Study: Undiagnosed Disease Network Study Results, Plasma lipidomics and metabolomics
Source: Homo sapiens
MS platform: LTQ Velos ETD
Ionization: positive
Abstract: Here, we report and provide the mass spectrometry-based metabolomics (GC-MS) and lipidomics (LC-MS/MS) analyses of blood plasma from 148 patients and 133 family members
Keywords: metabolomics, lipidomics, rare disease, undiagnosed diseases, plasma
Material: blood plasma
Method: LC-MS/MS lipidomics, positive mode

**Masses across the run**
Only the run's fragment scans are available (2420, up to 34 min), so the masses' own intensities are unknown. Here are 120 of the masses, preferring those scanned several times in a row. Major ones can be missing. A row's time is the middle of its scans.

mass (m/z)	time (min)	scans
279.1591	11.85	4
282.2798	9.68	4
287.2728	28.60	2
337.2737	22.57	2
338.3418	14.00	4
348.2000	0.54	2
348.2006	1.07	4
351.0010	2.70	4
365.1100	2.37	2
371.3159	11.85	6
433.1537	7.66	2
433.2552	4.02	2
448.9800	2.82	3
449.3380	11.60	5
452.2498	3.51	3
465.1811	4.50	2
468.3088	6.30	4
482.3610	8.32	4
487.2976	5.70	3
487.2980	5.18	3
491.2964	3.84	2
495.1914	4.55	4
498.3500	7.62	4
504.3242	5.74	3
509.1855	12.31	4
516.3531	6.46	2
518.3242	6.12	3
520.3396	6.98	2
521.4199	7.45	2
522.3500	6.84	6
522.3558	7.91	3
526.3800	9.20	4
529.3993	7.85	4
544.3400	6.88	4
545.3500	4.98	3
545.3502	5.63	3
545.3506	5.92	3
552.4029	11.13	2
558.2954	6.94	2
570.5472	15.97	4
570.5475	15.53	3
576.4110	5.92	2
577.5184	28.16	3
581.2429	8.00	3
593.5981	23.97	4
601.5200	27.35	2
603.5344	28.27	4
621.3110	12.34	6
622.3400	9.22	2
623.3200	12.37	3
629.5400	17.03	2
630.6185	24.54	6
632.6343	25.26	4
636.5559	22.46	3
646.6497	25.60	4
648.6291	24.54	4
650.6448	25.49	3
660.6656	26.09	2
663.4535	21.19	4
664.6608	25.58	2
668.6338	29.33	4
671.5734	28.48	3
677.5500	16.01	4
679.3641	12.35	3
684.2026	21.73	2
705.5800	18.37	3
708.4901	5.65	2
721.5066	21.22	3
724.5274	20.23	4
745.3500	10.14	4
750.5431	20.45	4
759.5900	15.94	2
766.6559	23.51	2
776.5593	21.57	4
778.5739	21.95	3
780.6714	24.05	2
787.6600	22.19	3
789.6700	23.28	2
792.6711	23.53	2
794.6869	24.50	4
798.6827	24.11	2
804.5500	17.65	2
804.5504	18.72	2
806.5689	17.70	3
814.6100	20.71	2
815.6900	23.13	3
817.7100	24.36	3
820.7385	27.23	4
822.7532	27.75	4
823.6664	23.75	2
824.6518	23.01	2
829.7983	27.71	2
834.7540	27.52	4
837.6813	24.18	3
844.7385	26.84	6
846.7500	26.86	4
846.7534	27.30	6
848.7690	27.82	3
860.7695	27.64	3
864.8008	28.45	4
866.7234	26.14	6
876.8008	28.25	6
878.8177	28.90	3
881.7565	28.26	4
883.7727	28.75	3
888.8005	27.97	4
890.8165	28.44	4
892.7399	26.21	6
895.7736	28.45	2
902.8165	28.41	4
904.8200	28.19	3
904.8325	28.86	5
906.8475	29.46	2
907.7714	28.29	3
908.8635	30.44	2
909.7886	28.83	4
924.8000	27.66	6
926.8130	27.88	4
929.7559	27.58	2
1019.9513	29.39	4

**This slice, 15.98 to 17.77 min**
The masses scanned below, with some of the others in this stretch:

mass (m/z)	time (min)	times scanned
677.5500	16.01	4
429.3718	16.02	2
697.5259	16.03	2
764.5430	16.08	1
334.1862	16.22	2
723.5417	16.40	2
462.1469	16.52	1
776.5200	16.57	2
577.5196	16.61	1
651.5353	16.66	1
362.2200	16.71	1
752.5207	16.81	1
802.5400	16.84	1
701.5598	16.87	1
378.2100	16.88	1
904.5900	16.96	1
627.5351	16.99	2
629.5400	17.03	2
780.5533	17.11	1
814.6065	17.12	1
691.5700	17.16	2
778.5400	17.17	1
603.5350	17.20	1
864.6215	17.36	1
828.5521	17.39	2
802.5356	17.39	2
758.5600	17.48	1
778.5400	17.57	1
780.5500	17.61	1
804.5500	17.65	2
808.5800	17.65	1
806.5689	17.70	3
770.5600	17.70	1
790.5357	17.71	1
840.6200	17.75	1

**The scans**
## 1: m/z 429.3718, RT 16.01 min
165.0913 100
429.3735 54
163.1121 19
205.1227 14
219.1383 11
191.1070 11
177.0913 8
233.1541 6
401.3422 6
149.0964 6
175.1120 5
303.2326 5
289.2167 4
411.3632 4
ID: The ion is C29H49O2+. Class: Prenol lipids.
Assigned peaks:
  429.3735 = precursor
  411.3632 = C29H47O+ (H2O lost)
  401.3422 = C27H45O2+ (C2H4 lost)
  303.2326 = C20H31O2+ (C9H18 lost)
  289.2167 = C19H29O2+ (C10H20 lost)
  233.1541 = C15H21O2+ (C14H28 lost)
  219.1383 = C14H19O2+
  205.1227 = C13H17O2+
  191.1070 = C12H15O2+
  177.0913 = C11H13O2+
  175.1120 = C12H15O+
  165.0913 = C10H13O2+
  163.1121 = C11H15O+
  149.0964 = C10H13O+

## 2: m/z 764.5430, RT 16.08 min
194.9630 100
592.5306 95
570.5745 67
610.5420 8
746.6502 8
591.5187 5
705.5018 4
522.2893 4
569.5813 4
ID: Ion formula probably C40H79NO10P+. A better scan would help confirm this.
Assigned peaks:
  610.5420 = C37H72NO5+ (C3H7O5P lost)
  592.5306 = C37H70NO4+ (C3H9O6P lost)
  591.5187 = C34H71O7+ (C6H8NO3P lost)

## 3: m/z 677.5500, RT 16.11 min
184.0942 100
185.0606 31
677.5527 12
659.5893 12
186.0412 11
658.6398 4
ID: Ion formula probably C37H76N2O6P+. The selected precursor is its M+2 isotope peak.

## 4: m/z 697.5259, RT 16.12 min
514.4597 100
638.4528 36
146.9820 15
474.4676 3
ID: [M+Na]+ of SM 32:1;O2, C37H75N2O6P.
Assigned peaks:
  638.4528 = C34H66NNaO6P+ (C3H9N lost)
  146.9820 = C2H5NaO4P+

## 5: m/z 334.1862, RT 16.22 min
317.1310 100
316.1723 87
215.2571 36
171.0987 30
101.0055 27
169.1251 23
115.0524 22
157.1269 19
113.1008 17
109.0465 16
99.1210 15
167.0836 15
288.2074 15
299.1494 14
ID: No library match. Formula: undetermined. Losses from the precursor: H2O + NH3 to 299.1494.

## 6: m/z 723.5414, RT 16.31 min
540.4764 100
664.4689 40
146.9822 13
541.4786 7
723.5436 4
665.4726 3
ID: A weak lead: SM 34:2;O2, C39H77N2O6P, [M+Na]+.
Assigned peaks:
  723.5436 = precursor
  664.4689 = C36H68NNaO6P+ (C3H9N lost)
  146.9822 = C2H5NaO4P+

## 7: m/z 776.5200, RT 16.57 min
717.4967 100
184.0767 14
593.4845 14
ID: Ion formula probably C44H75NO8P+. A better scan would help confirm this. Some main peaks are unassigned, so the spectrum may be mixed.

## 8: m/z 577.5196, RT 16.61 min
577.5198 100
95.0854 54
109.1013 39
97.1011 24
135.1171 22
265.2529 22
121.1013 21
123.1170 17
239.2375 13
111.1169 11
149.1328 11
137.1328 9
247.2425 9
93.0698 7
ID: The ion is C37H69O4+. Class: Glycerolipids.
Assigned peaks:
  577.5198 = precursor
  265.2529 = C18H33O+
  247.2425 = C18H31+
  239.2375 = C16H31O+
  149.1328 = C11H17+
  137.1328 = C10H17+
  135.1171 = C10H15+
  123.1170 = C9H15+
  121.1013 = C9H13+
  111.1169 = C8H15+
  109.1013 = C8H13+
  97.1011 = C7H13+
  95.0854 = C7H11+
  93.0698 = C7H9+

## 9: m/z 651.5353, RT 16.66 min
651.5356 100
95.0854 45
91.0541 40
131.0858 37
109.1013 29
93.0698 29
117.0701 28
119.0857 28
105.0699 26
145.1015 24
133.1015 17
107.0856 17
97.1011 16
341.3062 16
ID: C43H71O4+; most likely C43H72O5 as [M+H-H2O]+. No structure assigned. Class: Glycerolipids.
Assigned peaks:
  651.5356 = precursor
  341.3062 = C21H41O3+
  145.1015 = C11H13+
  133.1015 = C10H13+
  131.0858 = C10H11+
  119.0857 = C9H11+
  117.0701 = C9H9+
  109.1013 = C8H13+
  107.0856 = C8H11+
  105.0699 = C8H9+
  97.1011 = C7H13+
  95.0854 = C7H11+
  93.0698 = C7H9+
  91.0541 = C7H7+

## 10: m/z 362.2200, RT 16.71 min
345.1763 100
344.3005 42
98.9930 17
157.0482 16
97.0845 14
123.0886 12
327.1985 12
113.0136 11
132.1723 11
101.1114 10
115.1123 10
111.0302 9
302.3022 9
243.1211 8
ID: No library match. Formula: undetermined. Fragments with one fitting formula: 115.1123 C7H15O+.

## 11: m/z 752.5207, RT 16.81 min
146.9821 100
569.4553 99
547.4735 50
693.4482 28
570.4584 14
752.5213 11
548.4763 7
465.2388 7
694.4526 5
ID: C40H76NNaO8P+; most likely C40H76NO8P as [M+Na]+. No structure assigned. Class: Glycerophospholipids.
Assigned peaks:
  752.5213 = precursor
  693.4482 = C37H67NaO8P+ (C3H9N lost)
  547.4735 = C35H63O4+
  465.2388 = C23H39NaO6P+
  146.9821 = C2H5NaO4P+

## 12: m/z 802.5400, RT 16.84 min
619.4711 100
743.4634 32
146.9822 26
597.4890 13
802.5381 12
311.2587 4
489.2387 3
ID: C44H78NNaO8P+; most likely C44H78NO8P as [M+Na]+. No structure assigned. Class: Glycerophospholipids.
Assigned peaks:
  802.5381 = precursor
  743.4634 = C41H69NaO8P+ (C3H9N lost)
  146.9822 = C2H5NaO4P+

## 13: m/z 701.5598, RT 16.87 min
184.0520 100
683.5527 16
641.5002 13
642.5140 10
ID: Ion formula probably C39H78N2O6P+. A better scan would help confirm this.
Assigned peaks:
  683.5527 = C39H76N2O5P+ (H2O lost)
  641.5002 = C36H70N2O5P+ (C3H8O lost)

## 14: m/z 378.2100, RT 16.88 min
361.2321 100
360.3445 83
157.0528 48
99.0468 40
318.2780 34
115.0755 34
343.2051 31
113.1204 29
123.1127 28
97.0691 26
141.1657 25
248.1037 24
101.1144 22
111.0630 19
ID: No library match. Formula: undetermined. Fragments with one fitting formula: 115.0755 C6H11O2+.

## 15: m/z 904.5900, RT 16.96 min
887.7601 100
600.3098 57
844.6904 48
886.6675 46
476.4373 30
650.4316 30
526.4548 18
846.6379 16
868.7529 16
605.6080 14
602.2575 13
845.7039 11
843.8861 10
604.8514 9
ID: Ion formula probably C47H87NO13P+.

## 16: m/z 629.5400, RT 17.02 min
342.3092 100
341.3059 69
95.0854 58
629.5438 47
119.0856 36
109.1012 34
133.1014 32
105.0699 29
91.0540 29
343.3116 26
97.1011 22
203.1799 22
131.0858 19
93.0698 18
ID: Ion formula probably C41H71O4+. The selected precursor is its M+2 isotope peak.

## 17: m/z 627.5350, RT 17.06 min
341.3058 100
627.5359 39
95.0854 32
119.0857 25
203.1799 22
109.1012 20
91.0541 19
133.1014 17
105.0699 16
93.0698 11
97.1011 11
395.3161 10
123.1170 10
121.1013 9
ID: Ion formula probably C41H71O4+.
Assigned peaks:
  627.5359 = precursor
  395.3161 = C24H43O4+
  341.3058 = C21H41O3+
  203.1799 = C15H23+
  133.1014 = C10H13+
  123.1170 = C9H15+
  121.1013 = C9H13+
  119.0857 = C9H11+
  109.1012 = C8H13+
  105.0699 = C8H9+
  97.1011 = C7H13+
  95.0854 = C7H11+
  93.0698 = C7H9+
  91.0541 = C7H7+

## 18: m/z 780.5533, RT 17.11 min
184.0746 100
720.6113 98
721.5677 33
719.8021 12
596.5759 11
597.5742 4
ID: phosphatidylcholine; PC 36:5; C44H78NO8P; [M+H]+.
Assigned peaks:
  596.5759 = C41H74NO+ (C3H5O7P lost)

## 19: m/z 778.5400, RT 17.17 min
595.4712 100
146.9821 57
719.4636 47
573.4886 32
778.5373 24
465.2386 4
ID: Ion formula probably C42H78NNaO8P+. Class: Glycerophospholipids.
Assigned peaks:
  778.5373 = precursor
  719.4636 = C39H69NaO8P+ (C3H9N lost)
  146.9821 = C2H5NaO4P+

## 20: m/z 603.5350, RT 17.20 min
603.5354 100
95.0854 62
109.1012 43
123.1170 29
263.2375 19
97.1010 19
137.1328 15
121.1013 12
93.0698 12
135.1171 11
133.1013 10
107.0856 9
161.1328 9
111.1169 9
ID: C39H71O4+; most likely C39H72O5 as [M+H-H2O]+. No structure assigned. Class: Glycerolipids.
Assigned peaks:
  603.5354 = precursor
  263.2375 = C18H31O+
  161.1328 = C12H17+
  137.1328 = C10H17+
  135.1171 = C10H15+
  133.1013 = C10H13+
  123.1170 = C9H15+
  121.1013 = C9H13+
  111.1169 = C8H15+
  109.1012 = C8H13+
  107.0856 = C8H11+
  97.1010 = C7H13+
  95.0854 = C7H11+
  93.0698 = C7H9+

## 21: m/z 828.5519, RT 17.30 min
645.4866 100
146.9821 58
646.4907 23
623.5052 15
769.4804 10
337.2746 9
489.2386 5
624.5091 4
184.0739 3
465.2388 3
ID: C46H80NNaO8P+; most likely C46H80NO8P as [M+Na]+. No structure assigned. Class: Glycerophospholipids.
Assigned peaks:
  769.4804 = C43H71NaO8P+ (C3H9N lost)
  623.5052 = C41H67O4+
  337.2746 = C21H37O3+
  146.9821 = C2H5NaO4P+

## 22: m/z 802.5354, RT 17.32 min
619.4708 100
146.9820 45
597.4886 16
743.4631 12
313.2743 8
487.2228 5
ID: C44H78NNaO8P+; most likely C44H78NO8P as [M+Na]+. No structure assigned. Class: Glycerophospholipids.
Assigned peaks:
  743.4631 = C41H69NaO8P+ (C3H9N lost)
  487.2228 = C25H37NaO6P+
  313.2743 = C19H37O3+
  146.9820 = C2H5NaO4P+

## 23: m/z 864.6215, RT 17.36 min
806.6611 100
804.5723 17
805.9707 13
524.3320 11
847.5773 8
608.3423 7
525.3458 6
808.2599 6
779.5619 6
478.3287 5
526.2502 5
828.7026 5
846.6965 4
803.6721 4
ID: Ion formula probably C46H90NO11S+. A better scan would help confirm this. Some main peaks are unassigned, so the spectrum may be mixed.

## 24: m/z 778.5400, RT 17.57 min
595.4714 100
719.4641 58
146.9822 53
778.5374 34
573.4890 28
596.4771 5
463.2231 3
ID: Ion formula probably C42H78NNaO8P+. Class: Glycerophospholipids.
Assigned peaks:
  778.5374 = precursor
  719.4641 = C39H69NaO8P+ (C3H9N lost)
  573.4890 = C37H65O4+
  146.9822 = C2H5NaO4P+

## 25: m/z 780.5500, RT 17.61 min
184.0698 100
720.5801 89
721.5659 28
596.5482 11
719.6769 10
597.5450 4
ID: Ion formula probably C44H79NO8P+.

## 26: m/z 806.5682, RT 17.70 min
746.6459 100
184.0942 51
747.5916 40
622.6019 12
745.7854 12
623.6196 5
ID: Ion formula probably C46H81NO8P+. A better scan would help confirm this. Some main peaks are unassigned, so the spectrum may be mixed.

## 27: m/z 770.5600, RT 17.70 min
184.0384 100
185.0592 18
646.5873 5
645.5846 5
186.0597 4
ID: Ion formula probably C43H79NO8P+. The selected precursor is its M+2 isotope peak.

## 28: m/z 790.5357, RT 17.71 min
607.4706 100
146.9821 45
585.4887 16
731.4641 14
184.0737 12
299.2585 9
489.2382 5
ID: C43H78NNaO8P+; most likely C43H78NO8P as [M+Na]+. No structure assigned. Class: Glycerophospholipids.
Assigned peaks:
  731.4641 = C40H69NaO8P+ (C3H9N lost)
  489.2382 = C25H39NaO6P+
  299.2585 = C18H35O3+
  146.9821 = C2H5NaO4P+

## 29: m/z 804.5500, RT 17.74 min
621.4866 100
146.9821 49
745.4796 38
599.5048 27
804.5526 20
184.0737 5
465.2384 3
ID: C44H80NNaO8P+; most likely C44H80NO8P as [M+Na]+. No structure assigned. Class: Glycerophospholipids.
Assigned peaks:
  804.5526 = precursor
  745.4796 = C41H71NaO8P+ (C3H9N lost)
  599.5048 = C39H67O4+
  146.9821 = C2H5NaO4P+

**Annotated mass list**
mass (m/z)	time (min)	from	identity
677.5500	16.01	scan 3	perhaps an isotope peak of C37H76N2O6P+
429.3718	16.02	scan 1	C29H49O2+
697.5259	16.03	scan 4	SM 32:1;O2, C37H75N2O6P [M+Na]+
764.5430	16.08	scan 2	tentatively C40H79NO10P+
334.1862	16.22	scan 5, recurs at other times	unlabelled (perhaps background, or a peak's tail)
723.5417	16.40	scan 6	tentatively SM 34:2;O2, C39H77N2O6P [M+Na]+
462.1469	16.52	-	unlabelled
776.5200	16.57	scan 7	tentatively C44H75NO8P+ (the spectrum may be mixed)
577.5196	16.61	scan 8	C37H69O4+
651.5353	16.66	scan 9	probably C43H72O5 [M+H-H2O]+
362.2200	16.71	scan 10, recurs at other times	unlabelled (perhaps background, or a peak's tail)
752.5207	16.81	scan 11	probably C40H76NO8P [M+Na]+
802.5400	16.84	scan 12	probably C44H78NO8P [M+Na]+
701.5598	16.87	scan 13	tentatively C39H78N2O6P+
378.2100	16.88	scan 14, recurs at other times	unlabelled (perhaps background, or a peak's tail)
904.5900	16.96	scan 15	tentatively C47H87NO13P+
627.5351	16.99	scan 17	tentatively C41H71O4+
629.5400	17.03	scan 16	perhaps an isotope peak of C41H71O4+
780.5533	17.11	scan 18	PC 36:5, C44H78NO8P [M+H]+
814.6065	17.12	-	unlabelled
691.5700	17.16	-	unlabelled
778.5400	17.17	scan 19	tentatively C42H78NNaO8P+
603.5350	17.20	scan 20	probably C39H72O5 [M+H-H2O]+
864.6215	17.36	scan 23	tentatively C46H90NO11S+ (the spectrum may be mixed)
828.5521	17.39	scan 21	probably C46H80NO8P [M+Na]+
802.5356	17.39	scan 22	probably C44H78NO8P [M+Na]+
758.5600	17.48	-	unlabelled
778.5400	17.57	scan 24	tentatively C42H78NNaO8P+
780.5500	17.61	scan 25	tentatively C44H79NO8P+
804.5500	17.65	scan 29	probably C44H80NO8P [M+Na]+
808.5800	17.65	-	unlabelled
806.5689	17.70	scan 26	tentatively C46H81NO8P+ (the spectrum may be mixed)
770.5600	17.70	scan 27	perhaps an isotope peak of C43H79NO8P+
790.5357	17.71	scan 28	probably C43H78NO8P [M+Na]+
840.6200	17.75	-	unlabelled